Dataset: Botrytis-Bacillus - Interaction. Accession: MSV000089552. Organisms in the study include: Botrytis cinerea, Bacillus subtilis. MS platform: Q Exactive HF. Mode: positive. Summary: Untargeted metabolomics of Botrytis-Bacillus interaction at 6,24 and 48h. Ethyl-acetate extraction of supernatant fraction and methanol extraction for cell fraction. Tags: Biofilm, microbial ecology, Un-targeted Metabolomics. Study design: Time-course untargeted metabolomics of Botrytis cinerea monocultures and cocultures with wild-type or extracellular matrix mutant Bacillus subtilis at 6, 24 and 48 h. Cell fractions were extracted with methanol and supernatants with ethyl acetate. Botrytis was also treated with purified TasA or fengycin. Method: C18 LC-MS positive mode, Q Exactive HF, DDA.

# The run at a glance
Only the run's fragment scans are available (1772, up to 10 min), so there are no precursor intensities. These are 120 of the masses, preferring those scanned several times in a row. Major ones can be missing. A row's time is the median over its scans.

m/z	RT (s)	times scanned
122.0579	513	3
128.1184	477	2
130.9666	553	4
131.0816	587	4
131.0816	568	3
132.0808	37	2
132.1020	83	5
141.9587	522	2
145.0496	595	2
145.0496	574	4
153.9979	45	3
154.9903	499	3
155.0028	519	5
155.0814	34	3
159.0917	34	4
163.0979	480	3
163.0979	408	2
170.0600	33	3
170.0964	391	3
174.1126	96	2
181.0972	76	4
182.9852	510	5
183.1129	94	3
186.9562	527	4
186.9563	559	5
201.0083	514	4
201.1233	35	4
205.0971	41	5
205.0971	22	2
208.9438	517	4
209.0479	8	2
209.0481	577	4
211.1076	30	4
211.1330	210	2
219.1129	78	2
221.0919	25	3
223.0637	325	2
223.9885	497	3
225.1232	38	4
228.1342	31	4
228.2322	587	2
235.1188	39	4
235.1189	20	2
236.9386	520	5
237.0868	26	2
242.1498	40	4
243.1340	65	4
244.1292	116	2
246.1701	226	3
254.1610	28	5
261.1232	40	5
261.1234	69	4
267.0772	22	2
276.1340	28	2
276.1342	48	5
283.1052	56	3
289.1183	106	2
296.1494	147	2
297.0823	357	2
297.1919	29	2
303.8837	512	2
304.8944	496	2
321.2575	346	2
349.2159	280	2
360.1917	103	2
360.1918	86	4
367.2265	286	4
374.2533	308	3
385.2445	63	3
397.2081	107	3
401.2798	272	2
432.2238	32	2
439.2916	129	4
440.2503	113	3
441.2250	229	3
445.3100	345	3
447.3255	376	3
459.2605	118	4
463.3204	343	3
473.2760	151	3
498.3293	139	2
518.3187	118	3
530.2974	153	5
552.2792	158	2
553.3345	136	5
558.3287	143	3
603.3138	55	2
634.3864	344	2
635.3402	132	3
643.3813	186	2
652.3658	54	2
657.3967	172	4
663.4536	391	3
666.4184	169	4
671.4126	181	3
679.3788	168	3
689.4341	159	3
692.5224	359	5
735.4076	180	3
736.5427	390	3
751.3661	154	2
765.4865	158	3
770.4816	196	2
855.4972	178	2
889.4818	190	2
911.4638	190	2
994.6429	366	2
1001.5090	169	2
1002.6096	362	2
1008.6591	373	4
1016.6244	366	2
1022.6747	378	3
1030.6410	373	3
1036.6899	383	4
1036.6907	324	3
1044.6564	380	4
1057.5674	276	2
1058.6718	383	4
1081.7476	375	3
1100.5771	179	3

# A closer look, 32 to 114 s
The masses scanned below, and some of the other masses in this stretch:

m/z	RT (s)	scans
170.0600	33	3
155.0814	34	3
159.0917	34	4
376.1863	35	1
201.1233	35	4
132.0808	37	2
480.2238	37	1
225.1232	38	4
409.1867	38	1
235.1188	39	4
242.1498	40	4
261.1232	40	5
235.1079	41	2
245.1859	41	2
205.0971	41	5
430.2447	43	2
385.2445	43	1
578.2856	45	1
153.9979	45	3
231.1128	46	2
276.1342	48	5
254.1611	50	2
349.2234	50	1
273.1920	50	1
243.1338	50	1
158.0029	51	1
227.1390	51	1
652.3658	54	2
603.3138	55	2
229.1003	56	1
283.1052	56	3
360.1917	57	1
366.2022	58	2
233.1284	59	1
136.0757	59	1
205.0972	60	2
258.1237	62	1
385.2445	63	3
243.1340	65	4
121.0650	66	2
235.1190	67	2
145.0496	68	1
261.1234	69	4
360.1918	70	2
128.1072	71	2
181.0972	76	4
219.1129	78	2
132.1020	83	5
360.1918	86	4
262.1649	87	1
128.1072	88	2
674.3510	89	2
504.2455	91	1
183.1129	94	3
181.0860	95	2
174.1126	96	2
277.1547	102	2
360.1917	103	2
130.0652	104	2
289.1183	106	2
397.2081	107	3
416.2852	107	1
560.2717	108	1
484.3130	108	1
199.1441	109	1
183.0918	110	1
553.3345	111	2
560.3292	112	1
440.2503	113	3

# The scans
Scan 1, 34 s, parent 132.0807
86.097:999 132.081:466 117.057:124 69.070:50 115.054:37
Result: Ion formula C9H10N+; adduct and structure open. Some main peaks are unassigned, so the spectrum may be mixed.

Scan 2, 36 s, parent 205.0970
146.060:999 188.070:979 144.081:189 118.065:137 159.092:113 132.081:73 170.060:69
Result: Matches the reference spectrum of Tryptophan. Formula C11H12N2O2, ion [M+H]+, structure NC(Cc1c[nH]c2ccccc12)C(=O)O. The isomer O=C(O)CNCc1c[nH]c2ccccc12 fits about as well. (Organoheterocyclic compounds > Indoles and derivatives).
Peaks: 188.070 C11H10NO2+ (NH3 lost); 170.060 C11H8NO+ (H2O + NH3 lost); 159.092 C10H11N2+ (CH2O2 lost); 146.060 C9H8NO+ (C2H5NO lost); 144.081 C10H10N+ (CH3NO2 lost); 132.081 C9H10N+ (C2H3NO2 lost); 118.065 C8H8N+ (C3H5NO2 lost)

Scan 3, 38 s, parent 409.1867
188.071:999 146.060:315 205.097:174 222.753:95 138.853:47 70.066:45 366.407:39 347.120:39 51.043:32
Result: Appears at about the same time as scan 2, and the two masses fit one molecule, C11H12N2O2, as [M+H]+ there and [2M+H]+ here. So this ion is probably C22H25N4O4+.
Peaks: 205.097 C11H13N2O2+; 188.071 C11H10NO2+; 146.060 C9H8NO+; 70.066 C4H8N+

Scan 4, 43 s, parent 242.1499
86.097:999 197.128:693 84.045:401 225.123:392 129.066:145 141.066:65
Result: [M+H]+ of C11H19N3O3; a weak lead is CC(C)CC1NC(=O)C(CCC(N)=O)NC1=O or something close to it. Likely class: Carboxylic acids and derivatives.
Peaks: 225.123 C11H17N2O3+ (NH3 lost); 197.128 C10H17N2O2+ (CH3NO lost); 141.066 C6H9N2O2+; 129.066 C5H9N2O2+; 86.097 C5H12N+; 84.045 C4H6NO+

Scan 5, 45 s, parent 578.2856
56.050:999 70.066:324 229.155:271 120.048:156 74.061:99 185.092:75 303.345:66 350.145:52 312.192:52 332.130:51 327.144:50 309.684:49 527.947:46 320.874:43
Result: Ion C24H44N5O9S+, likely [M+H]+ of C24H43N5O9S; structure open. Likely class: Polypeptides.
Possible structures for C24H43N5O9S [M+H]+ (probability): 0.10 CC(C)CC(NC(=O)C1CCCN1C(=O)C(CCS(C)=O)NC(=O)C(NC(=O)C(N)C(C)O)C(C)O)C(=O)O (in silico); 0.03 CCC(C)C(NC(=O)C1CCCN1C(=O)C(CCS(C)=O)NC(=O)C(NC(=O)C(N)C(C)O)C(C)O)C(=O)O (in silico); 0.87 something else
Peaks: 350.145 C14H24NO9+; 327.144 C16H23O7+; 312.192 C15H26N3O4+; 229.155 C11H21N2O3+; 185.092 C8H13N2O3+; 120.048 C4H10NOS+; 74.061 C3H8NO+; 70.066 C4H8N+; 56.050 C3H6N+

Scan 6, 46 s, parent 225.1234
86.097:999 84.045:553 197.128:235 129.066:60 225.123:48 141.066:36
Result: Elutes with scan 4, and together they fit one molecule, C11H19N3O3, as [M+H]+ there and [M+H-NH3]+ here. The ion is then C11H17N2O3+.
Peaks: 225.123 precursor; 197.128 C10H17N2O2+ (CO lost); 129.066 C5H9N2O2+ (C6H8O lost); 86.097 C5H12N+; 84.045 C4H6NO+

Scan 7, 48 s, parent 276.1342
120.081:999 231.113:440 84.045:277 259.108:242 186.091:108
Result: Ion formula C14H18N3O3+; adduct and structure open. Likely class: Carboxylic acids and derivatives.
Peaks: 259.108 C14H15N2O3+ (NH3 lost); 231.113 C13H15N2O2+ (CH3NO lost); 186.091 C12H12NO+ (C2H6N2O2 lost); 120.081 C8H10N+; 84.045 C4H6NO+

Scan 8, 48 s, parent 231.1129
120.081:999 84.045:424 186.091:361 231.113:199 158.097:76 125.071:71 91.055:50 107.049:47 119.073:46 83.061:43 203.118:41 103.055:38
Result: Ion formula C13H15N2O2+; adduct and structure open.
Possible structures (probability): 0.19 4-amino-5-(2,3-dihydroindol-1-yl)-5-oxopentanoic acid, NC(CCC(=O)O)C(=O)N1CCc2ccccc21 as [M+H-H2O]+; 0.08 3-(1,3-dihydroisoindol-2-yl)piperidine-2,6-dione, O=C1CCC(N2Cc3ccccc3C2)C(=O)N1 as [M+H]+; 0.07 O=C1NC2CCC(=O)N2C1Cc1ccccc1 as [M+H]+; 0.04 N-(2-hydroxy-2-phenylethyl)-5-oxopyrrolidine-2-carboxamide, O=C1CCC(C(=O)NCC(O)c2ccccc2)N1 as [M+H-H2O]+; 0.62 something else
Peaks: 231.113 precursor; 203.118 C12H15N2O+ (CO lost); 186.091 C12H12NO+ (CH3NO lost); 158.097 C11H12N+ (C2H3NO2 lost); 125.071 C6H9N2O+; 120.081 C8H10N+; 107.049 C7H7O+; 91.055 C7H7+; 84.045 C4H6NO+; 83.061 C4H7N2+

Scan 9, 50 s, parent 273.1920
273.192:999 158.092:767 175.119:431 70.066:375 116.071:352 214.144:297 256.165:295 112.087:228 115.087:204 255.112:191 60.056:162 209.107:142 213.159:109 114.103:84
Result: Ion C12H25N4O3+, likely [M+H]+ of C12H24N4O3; structure open. Likely class: Carboxylic acids and derivatives.
Peaks: 273.192 precursor; 214.144 C11H20NO3+ (CH5N3 lost); 213.159 C11H21N2O2+ (CH4N2O lost); 175.119 C6H15N4O2+ (C6H10O lost); 158.092 C6H12N3O2+; 116.071 C5H10NO2+; 115.087 C5H11N2O+; 114.103 C5H12N3+; 112.087 C5H10N3+; 70.066 C4H8N+

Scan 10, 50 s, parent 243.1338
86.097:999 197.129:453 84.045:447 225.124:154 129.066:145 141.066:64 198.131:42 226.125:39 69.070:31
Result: Level 3: related to the [M+H]+ ion of Pyroglutamylvaline, CC(C)C(NC(=O)C1CCC(=O)N1)C(=O)O, with +CH2 (+14.0157 Da). 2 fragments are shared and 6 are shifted. That gives C11H18N2O4 ([M+H]+). The scaffold is a hypothesis.
Peaks: 225.124 C11H17N2O3+ (H2O lost); 197.129 C10H17N2O2+ (CH2O2 lost); 129.066 C5H9N2O2+; 86.097 C5H12N+; 84.045 C4H6NO+; 69.070 C5H9+

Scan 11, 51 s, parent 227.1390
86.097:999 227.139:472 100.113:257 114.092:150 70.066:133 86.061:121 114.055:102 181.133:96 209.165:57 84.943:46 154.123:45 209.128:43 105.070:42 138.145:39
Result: Ion C11H19N2O3+, likely [M+H]+ of C11H18N2O3; structure open. Likely class: Carboxylic acids and derivatives.
Possible structures for C11H18N2O3 [M+H]+ (probability): 0.15 cyclo(L-Leu-L-4-Hyp), CC(C)CC1NC(=O)C2CC(O)CN2C1=O; 0.11 CC(C)CC1NC(=O)C2C(O)CCN2C1=O; 0.06 CCC(C)C1NC(=O)C2CC(O)CN2C1=O; 0.04 CCC(C)C1NC(=O)C2C(O)CCN2C1=O; 0.03 CC(C)CC1N=C(O)C2CCC(O)N2C1=O; 0.61 something else
Peaks: 227.139 precursor; 181.133 C10H17N2O+ (CH2O2 lost); 154.123 C9H16NO+ (C2H3NO2 lost); 114.092 C6H12NO+; 114.055 C5H8NO2+; 105.070 C8H9+; 100.113 C6H14N+; 86.097 C5H12N+; 86.061 C4H8NO+; 70.066 C4H8N+

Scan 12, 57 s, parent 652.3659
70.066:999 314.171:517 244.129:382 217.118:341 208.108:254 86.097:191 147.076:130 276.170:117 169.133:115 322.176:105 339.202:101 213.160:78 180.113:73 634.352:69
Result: Ion C30H50N7O9+, likely [M+H]+ of C30H49N7O9; structure open. Likely class: Polypeptides.
Peaks: 339.202 C15H31O8+; 322.176 C16H24N3O4+; 314.171 C14H24N3O5+; 276.170 C13H20N6O+•; 244.129 C10H18N3O4+; 217.118 C9H17N2O4+; 213.160 C11H21N2O2+; 208.108 C10H14N3O2+; 180.113 C9H14N3O+; 169.133 C9H17N2O+; 147.076 C5H11N2O3+; 86.097 C5H12N+; 70.066 C4H8N+

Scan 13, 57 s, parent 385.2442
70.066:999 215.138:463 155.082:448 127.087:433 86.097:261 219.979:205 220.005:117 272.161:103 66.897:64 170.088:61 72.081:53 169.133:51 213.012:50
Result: Ion C18H33N4O5+, likely [M+H]+ of C18H32N4O5; structure open. Likely class: Polypeptides.
Possible structures for C18H32N4O5 [M+H]+ (probability): 0.11 CC(C)CC(N)C(=O)NCC(=O)N1CCCC1C(=O)NC(C(=O)O)C(C)C (in silico); 0.09 CCC(C)C(N)C(=O)NCC(=O)N1CCCC1C(=O)NC(C(=O)O)C(C)C (in silico); 0.80 something else
Peaks: 272.161 C12H22N3O4+; 169.133 C9H17N2O+; 155.082 C7H11N2O2+; 127.087 C6H11N2O+; 86.097 C5H12N+; 72.081 C4H10N+; 70.066 C4H8N+

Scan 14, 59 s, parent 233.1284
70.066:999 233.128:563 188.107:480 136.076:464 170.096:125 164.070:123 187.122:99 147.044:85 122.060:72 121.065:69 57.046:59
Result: Ion formula C13H17N2O2+; adduct and structure open.
Peaks: 233.128 precursor; 188.107 C12H14NO+ (CH3NO lost); 170.096 C12H12N+ (CH5NO2 lost); 164.070 C9H10NO2+ (C4H7N lost); 147.044 C9H7O2+ (C4H10N2 lost); 136.076 C8H10NO+ (C5H7NO lost); 122.060 C7H8NO+; 121.065 C8H9O+; 70.066 C4H8N+

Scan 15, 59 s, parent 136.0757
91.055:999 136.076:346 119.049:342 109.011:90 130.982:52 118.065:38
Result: Ion formula C8H10NO+; adduct and structure open.
Peaks: 136.076 precursor; 119.049 C8H7O+ (NH3 lost); 91.055 C7H7+ (CH3NO lost)

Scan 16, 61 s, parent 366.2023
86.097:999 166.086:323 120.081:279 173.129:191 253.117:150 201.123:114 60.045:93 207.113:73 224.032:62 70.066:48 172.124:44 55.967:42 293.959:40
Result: Ion C18H28N3O5+, likely [M+H]+ of C18H27N3O5; structure open. Likely class: Polypeptides.
Possible structures for C18H27N3O5 [M+H]+ (probability): 0.50 Ile-Ser-Phe, CCC(C)C(N)C(=O)NC(CO)C(=O)NC(Cc1ccccc1)C(=O)O; 0.12 Leu-Ser-Phe, CC(C)CC(N)C(=O)NC(CO)C(=O)NC(Cc1ccccc1)C(=O)O; 0.38 something else
Peaks: 207.113 C11H15N2O2+; 201.123 C9H17N2O3+; 173.129 C8H17N2O2+; 166.086 C9H12NO2+; 120.081 C8H10N+; 86.097 C5H12N+; 70.066 C4H8N+; 60.045 C2H6NO+

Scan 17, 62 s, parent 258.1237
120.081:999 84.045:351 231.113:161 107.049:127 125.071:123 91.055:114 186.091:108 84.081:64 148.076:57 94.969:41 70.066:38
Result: Ion C14H16N3O2+, likely [M+H]+ of C14H15N3O2; structure open.
Peaks: 231.113 C13H15N2O2+ (HCN lost); 186.091 C12H12NO+ (C2H4N2O lost); 148.076 C9H10NO+; 125.071 C6H9N2O+; 120.081 C8H10N+; 107.049 C7H7O+; 91.055 C7H7+; 84.081 C5H10N+; 84.045 C4H6NO+

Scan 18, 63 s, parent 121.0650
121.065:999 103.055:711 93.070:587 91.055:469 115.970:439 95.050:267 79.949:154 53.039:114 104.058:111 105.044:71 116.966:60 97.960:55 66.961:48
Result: Ion formula C8H9O+; adduct and structure open. May be an in-source fragment.
Peaks: 121.065 precursor; 103.055 C8H7+ (H2O lost); 95.050 C6H7O+ (C2H2 lost); 93.070 C7H9+ (CO lost); 91.055 C7H7+ (CH2O lost); 53.039 C4H5+ (C4H4O lost)

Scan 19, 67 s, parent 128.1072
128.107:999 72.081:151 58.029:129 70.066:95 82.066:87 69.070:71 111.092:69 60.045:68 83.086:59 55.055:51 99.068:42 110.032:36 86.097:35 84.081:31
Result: Ion formula C7H14NO+; adduct and structure open.
Peaks: 86.097 C5H12N+ (C2H2O lost); 84.081 C5H10N+ (C2H4O lost); 83.086 C6H11+ (CH3NO lost); 82.066 C5H8N+ (C2H6O lost); 72.081 C4H10N+ (C3H4O lost); 70.066 C4H8N+ (C3H6O lost); 69.070 C5H9+ (C2H5NO lost); 60.045 C2H6NO+ (C5H8 lost); 58.029 C2H4NO+ (C5H10 lost); 55.055 C4H7+ (C3H7NO lost)

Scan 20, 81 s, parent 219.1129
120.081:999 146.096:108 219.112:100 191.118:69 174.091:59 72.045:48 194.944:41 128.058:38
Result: Ion formula C12H15N2O2+; adduct and structure open. Likely class: Carboxylic acids and derivatives.
Possible structures for C12H14N2O2 [M+H]+ (probability): 0.46 Cyclo(L-Phe-Ala), CC1NC(=O)C(Cc2ccccc2)NC1=O; 0.54 something else
Peaks: 219.112 precursor; 191.118 C11H15N2O+ (CO lost); 174.091 C11H12NO+ (CH3NO lost); 146.096 C10H12N+ (C2H3NO2 lost); 120.081 C8H10N+ (C4H5NO2 lost); 72.045 C3H6NO+

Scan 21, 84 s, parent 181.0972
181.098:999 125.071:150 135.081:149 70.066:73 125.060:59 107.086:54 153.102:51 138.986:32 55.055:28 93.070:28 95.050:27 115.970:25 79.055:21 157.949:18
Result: Ion formula C9H13N2O2+; adduct and structure open.
Peaks: 181.098 precursor; 153.102 C8H13N2O+ (CO lost); 125.071 C6H9N2O+ (C3H4O lost); 125.060 C7H9O2+ (C2H4N2 lost); 107.086 C8H11+ (CH2N2O2 lost); 95.050 C6H7O+ (C3H6N2O lost); 93.070 C7H9+ (C2H4N2O2 lost); 79.055 C6H7+; 70.066 C4H8N+; 55.055 C4H7+

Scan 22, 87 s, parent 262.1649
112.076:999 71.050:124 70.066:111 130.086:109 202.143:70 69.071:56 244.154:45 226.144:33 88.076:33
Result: Ion C12H24NO5+, likely [M+H]+ of C12H23NO5; structure open.
Peaks: 202.143 C10H20NO3+ (C2H4O2 lost); 130.086 C6H12NO2+; 112.076 C6H10NO+; 71.050 C4H7O+; 70.066 C4H8N+; 69.071 C5H9+

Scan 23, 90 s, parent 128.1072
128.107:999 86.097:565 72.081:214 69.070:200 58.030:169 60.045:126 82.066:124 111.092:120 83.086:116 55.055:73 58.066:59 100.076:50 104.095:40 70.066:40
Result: Ion formula C7H14NO+; adduct and structure open.
Possible structures (probability): 0.07 3-Amino-5-methylhexanoic acid, CC(C)CC(N)CC(=O)O as [M+H-H2O]+; 0.04 N-[(E)-pent-1-enyl]acetamide, CCCC=CNC(C)=O as [M+H]+; 0.03 2-imino-4-methylhexanal, CCC(C)CC(=N)C=O as [M+H]+; 0.86 something else
Peaks: 128.107 precursor; 100.076 C5H10NO+ (C2H4 lost); 86.097 C5H12N+ (C2H2O lost); 83.086 C6H11+ (CH3NO lost); 82.066 C5H8N+ (C2H6O lost); 72.081 C4H10N+ (C3H4O lost); 70.066 C4H8N+ (C3H6O lost); 69.070 C5H9+ (C2H5NO lost); 60.045 C2H6NO+ (C5H8 lost); 58.066 C3H8N+ (C4H6O lost); 58.030 C2H4NO+ (C5H10 lost); 55.055 C4H7+ (C3H7NO lost)

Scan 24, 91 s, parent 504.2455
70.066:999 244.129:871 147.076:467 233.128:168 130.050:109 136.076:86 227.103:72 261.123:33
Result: Ion formula C24H34N5O7+; adduct and structure open. Likely class: Polypeptides.
Peaks: 244.129 C10H18N3O4+; 233.128 C13H17N2O2+; 227.103 C10H15N2O4+; 147.076 C5H11N2O3+; 136.076 C8H10NO+; 130.050 C5H8NO3+; 70.066 C4H8N+

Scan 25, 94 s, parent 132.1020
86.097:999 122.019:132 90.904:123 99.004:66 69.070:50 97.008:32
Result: Ion C6H14NO2+, likely [M+H]+ of C6H13NO2; structure open. Likely class: Carboxylic acids and derivatives.
Possible structures for C6H13NO2 [M+H]+ (probability): 0.30 Leucine, CC(C)CC(N)C(=O)O; 0.13 Isoleucine, CCC(C)C(N)C(=O)O; 0.03 Norleucine, CCCCC(N)C(=O)O; 0.54 something else
Peaks: 86.097 C5H12N+ (CH2O2 lost); 69.070 C5H9+ (CH5NO2 lost)

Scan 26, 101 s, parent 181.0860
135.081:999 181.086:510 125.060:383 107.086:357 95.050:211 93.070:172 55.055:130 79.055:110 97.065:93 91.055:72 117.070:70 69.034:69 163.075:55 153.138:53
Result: Ion formula C10H13O3+; adduct and structure open.
Peaks: 181.086 precursor; 163.075 C10H11O2+ (H2O lost); 135.081 C9H11O+ (CH2O2 lost); 125.060 C7H9O2+ (C3H4O lost); 117.070 C9H9+ (CH2O2 + H2O lost); 107.086 C8H11+ (C2H2O3 lost); 97.065 C6H9O+ (C4H4O2 lost); 95.050 C6H7O+ (C4H6O2 lost); 93.070 C7H9+ (C3H4O3 lost); 91.055 C7H7+ (C3H6O3 lost); 79.055 C6H7+; 69.034 C4H5O+; 55.055 C4H7+

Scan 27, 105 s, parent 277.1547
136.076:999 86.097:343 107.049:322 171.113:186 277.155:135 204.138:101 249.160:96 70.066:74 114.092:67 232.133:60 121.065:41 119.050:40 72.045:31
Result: [M+H]+ of Cyclo(Tyr-Leu) (C15H20N2O3); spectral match. CC(C)CC1NC(=O)C(Cc2ccc(O)cc2)NC1=O Isomers are not excluded. Compound class: Organic acids and derivatives > Carboxylic acids and derivatives.
Peaks: 277.155 precursor; 249.160 C14H21N2O2+ (CO lost); 232.133 C14H18NO2+ (CH3NO lost); 204.138 C13H18NO+ (C2H3NO2 lost); 171.113 C8H15N2O2+; 136.076 C8H10NO+; 121.065 C8H9O+; 119.050 C8H7O+; 114.092 C6H12NO+; 107.049 C7H7O+; 86.097 C5H12N+; 72.045 C3H6NO+

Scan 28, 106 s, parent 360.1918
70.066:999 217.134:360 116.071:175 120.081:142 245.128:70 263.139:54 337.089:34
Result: Ion formula C19H26N3O4+; adduct and structure open. Likely class: Polypeptides.
Peaks: 263.139 C14H19N2O3+ (C5H7NO lost); 245.128 C14H17N2O2+; 217.134 C13H17N2O+; 120.081 C8H10N+; 116.071 C5H10NO2+; 70.066 C4H8N+

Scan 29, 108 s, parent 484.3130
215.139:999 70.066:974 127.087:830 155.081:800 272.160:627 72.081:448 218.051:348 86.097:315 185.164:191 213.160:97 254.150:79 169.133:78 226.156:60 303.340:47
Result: Ion C23H42N5O6+, likely [M+H]+ of C23H41N5O6; structure open. Likely class: Polypeptides.
Possible structures for C23H41N5O6 [M+H]+ (probability): 0.47 CC(C)CC(NC(=O)C(N)C(C)C)C(=O)NCC(=O)N1CCCC1C(=O)NC(C(=O)O)C(C)C; 0.04 CCC(C)C(NC(=O)C(N)C(C)C)C(=O)NCC(=O)N1CCCC1C(=O)NC(C(=O)O)C(C)C (in silico); 0.04 CCC(C)C(N)C(=O)NC(C(=O)NCC(=O)N1CCCC1C(=O)NC(C(=O)O)C(C)C)C(C)C (in silico); 0.45 something else
Peaks: 272.160 C12H22N3O4+; 254.150 C12H20N3O3+; 226.156 C11H20N3O2+; 215.139 C10H19N2O3+; 213.160 C11H21N2O2+; 185.164 C10H21N2O+; 169.133 C9H17N2O+; 155.081 C7H11N2O2+; 127.087 C6H11N2O+; 86.097 C5H12N+; 72.081 C4H10N+; 70.066 C4H8N+

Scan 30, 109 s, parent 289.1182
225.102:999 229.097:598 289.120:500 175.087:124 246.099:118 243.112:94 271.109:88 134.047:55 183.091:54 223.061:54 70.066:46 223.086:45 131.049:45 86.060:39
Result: Ion C15H17N2O4+, likely [M+H]+ of C15H16N2O4; structure open.
Peaks: 289.120 precursor; 271.109 C15H15N2O3+ (H2O lost); 246.099 C13H14N2O3+•; 229.097 C13H13N2O2+ (C2H4O2 lost); 225.102 C14H13N2O+ (CH2O2 + H2O lost); 183.091 C12H11N2+; 175.087 C10H11N2O+; 131.049 C9H7O+; 70.066 C4H8N+

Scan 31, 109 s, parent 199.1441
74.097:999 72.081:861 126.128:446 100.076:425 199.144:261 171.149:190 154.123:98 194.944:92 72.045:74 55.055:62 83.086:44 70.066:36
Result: Ion formula C10H19N2O2+; adduct and structure open.
Peaks: 199.144 precursor; 171.149 C9H19N2O+ (CO lost); 154.123 C9H16NO+ (CH3NO lost); 126.128 C8H16N+ (C2H3NO2 lost); 100.076 C5H10NO+ (C5H9NO lost); 83.086 C6H11+; 74.097 C4H12N+; 72.081 C4H10N+; 72.045 C3H6NO+; 55.055 C4H7+

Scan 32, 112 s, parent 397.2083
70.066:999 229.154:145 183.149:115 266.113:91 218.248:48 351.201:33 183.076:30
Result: Ion C18H29N4O6+, likely [M+H]+ of C18H28N4O6; structure open. Likely class: Polypeptides.
Possible structures for C18H28N4O6 [M+H]+ (probability): 0.11 CCC(C)C(NC(=O)C1CCCN1C(=O)CNC(=O)C1CCC(=O)N1)C(=O)O (in silico); 0.03 CC(C)CC(NC(=O)C1CCCN1C(=O)CNC(=O)C1CCC(=O)N1)C(=O)O (in silico); 0.86 something else
Peaks: 266.113 C12H16N3O4+; 229.154 C11H21N2O3+; 183.149 C10H19N2O+; 70.066 C4H8N+

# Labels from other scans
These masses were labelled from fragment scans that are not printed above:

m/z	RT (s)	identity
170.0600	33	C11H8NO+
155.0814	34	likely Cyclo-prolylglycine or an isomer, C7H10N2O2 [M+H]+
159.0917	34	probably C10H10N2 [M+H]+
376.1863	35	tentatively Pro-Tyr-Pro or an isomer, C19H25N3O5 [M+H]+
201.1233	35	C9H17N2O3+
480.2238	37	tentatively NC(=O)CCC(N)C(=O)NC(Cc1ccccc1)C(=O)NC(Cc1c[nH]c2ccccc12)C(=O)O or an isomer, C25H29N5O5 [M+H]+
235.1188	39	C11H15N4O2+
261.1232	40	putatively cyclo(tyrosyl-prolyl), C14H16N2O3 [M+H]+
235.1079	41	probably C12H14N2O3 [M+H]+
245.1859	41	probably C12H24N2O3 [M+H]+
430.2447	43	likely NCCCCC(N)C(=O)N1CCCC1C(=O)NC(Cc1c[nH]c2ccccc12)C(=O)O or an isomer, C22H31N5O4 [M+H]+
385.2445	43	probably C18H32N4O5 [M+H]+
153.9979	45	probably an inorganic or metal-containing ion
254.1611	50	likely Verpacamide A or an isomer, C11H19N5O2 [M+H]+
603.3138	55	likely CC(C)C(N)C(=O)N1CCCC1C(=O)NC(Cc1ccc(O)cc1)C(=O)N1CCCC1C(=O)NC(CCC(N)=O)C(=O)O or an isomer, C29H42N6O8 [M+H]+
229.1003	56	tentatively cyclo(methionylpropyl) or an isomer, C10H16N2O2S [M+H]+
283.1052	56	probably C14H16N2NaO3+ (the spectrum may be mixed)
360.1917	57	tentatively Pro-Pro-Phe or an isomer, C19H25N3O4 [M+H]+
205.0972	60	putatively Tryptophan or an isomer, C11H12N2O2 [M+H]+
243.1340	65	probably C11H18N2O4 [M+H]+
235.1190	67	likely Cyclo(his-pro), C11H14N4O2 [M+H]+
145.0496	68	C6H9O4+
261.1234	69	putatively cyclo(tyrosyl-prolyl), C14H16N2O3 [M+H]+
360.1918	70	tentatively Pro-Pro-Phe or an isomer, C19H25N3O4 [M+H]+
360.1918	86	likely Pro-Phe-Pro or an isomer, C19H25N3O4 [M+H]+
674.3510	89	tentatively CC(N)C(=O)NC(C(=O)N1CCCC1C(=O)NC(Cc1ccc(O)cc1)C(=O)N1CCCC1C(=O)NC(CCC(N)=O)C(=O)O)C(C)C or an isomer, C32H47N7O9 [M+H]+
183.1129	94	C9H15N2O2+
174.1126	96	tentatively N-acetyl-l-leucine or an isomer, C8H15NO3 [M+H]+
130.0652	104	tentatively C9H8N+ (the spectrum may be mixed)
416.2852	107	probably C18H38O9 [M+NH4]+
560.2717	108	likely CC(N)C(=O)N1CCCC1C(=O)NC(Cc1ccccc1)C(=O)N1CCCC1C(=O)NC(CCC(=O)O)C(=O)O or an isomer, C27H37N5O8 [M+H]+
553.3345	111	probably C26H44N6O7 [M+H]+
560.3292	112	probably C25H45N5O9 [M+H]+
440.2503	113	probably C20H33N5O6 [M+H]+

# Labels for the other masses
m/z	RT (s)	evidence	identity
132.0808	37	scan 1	probably C9H10N+ (the spectrum may be mixed)
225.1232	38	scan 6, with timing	probably [M+H-NH3]+ of the molecule that gives 242.1498 (tentatively CC(C)CC1NC(=O)C(CCC(N)=O)NC1=O or an isomer)
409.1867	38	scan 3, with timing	probably [2M+H]+ of the molecule that gives 205.0971 (putatively Tryptophan or an isomer)
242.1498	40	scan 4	tentatively CC(C)CC1NC(=O)C(CCC(N)=O)NC1=O or an isomer, C11H19N3O3 [M+H]+
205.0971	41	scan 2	putatively Tryptophan or an isomer, C11H12N2O2 [M+H]+
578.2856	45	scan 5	probably C24H43N5O9S [M+H]+
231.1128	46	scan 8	C13H15N2O2+
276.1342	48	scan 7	C14H18N3O3+
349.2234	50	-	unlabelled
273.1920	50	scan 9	probably C12H24N4O3 [M+H]+
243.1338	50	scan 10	probably C11H18N2O4 [M+H]+
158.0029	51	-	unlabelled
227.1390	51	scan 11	probably C11H18N2O3 [M+H]+
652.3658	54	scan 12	probably C30H49N7O9 [M+H]+
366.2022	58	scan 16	probably C18H27N3O5 [M+H]+
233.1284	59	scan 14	C13H17N2O2+
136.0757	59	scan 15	C8H10NO+
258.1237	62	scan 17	probably C14H15N3O2 [M+H]+
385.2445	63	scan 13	probably C18H32N4O5 [M+H]+
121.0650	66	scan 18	C8H9O+
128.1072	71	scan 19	C7H14NO+
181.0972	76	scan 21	C9H13N2O2+
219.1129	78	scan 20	C12H15N2O2+
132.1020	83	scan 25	probably C6H13NO2 [M+H]+
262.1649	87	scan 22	probably C12H23NO5 [M+H]+
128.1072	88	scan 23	C7H14NO+
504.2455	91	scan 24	C24H34N5O7+
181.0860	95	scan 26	C10H13O3+
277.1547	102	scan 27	putatively Cyclo(Tyr-Leu) or an isomer, C15H20N2O3 [M+H]+
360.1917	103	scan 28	C19H26N3O4+
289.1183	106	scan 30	probably C15H16N2O4 [M+H]+
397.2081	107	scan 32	probably C18H28N4O6 [M+H]+
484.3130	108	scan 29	probably C23H41N5O6 [M+H]+
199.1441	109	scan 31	C10H19N2O2+
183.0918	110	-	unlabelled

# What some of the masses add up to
- At 40 s, 2 masses probably come from one molecule, tentatively CC(C)CC1NC(=O)C(CCC(N)=O)NC1=O or an isomer (C11H19N3O3): 242.1498 [M+H]+ and 225.1232 [M+H-NH3]+.
- At 41 s, 2 masses probably come from one molecule, putatively Tryptophan or an isomer (C11H12N2O2): 205.0971 [M+H]+ and 409.1867 [2M+H]+.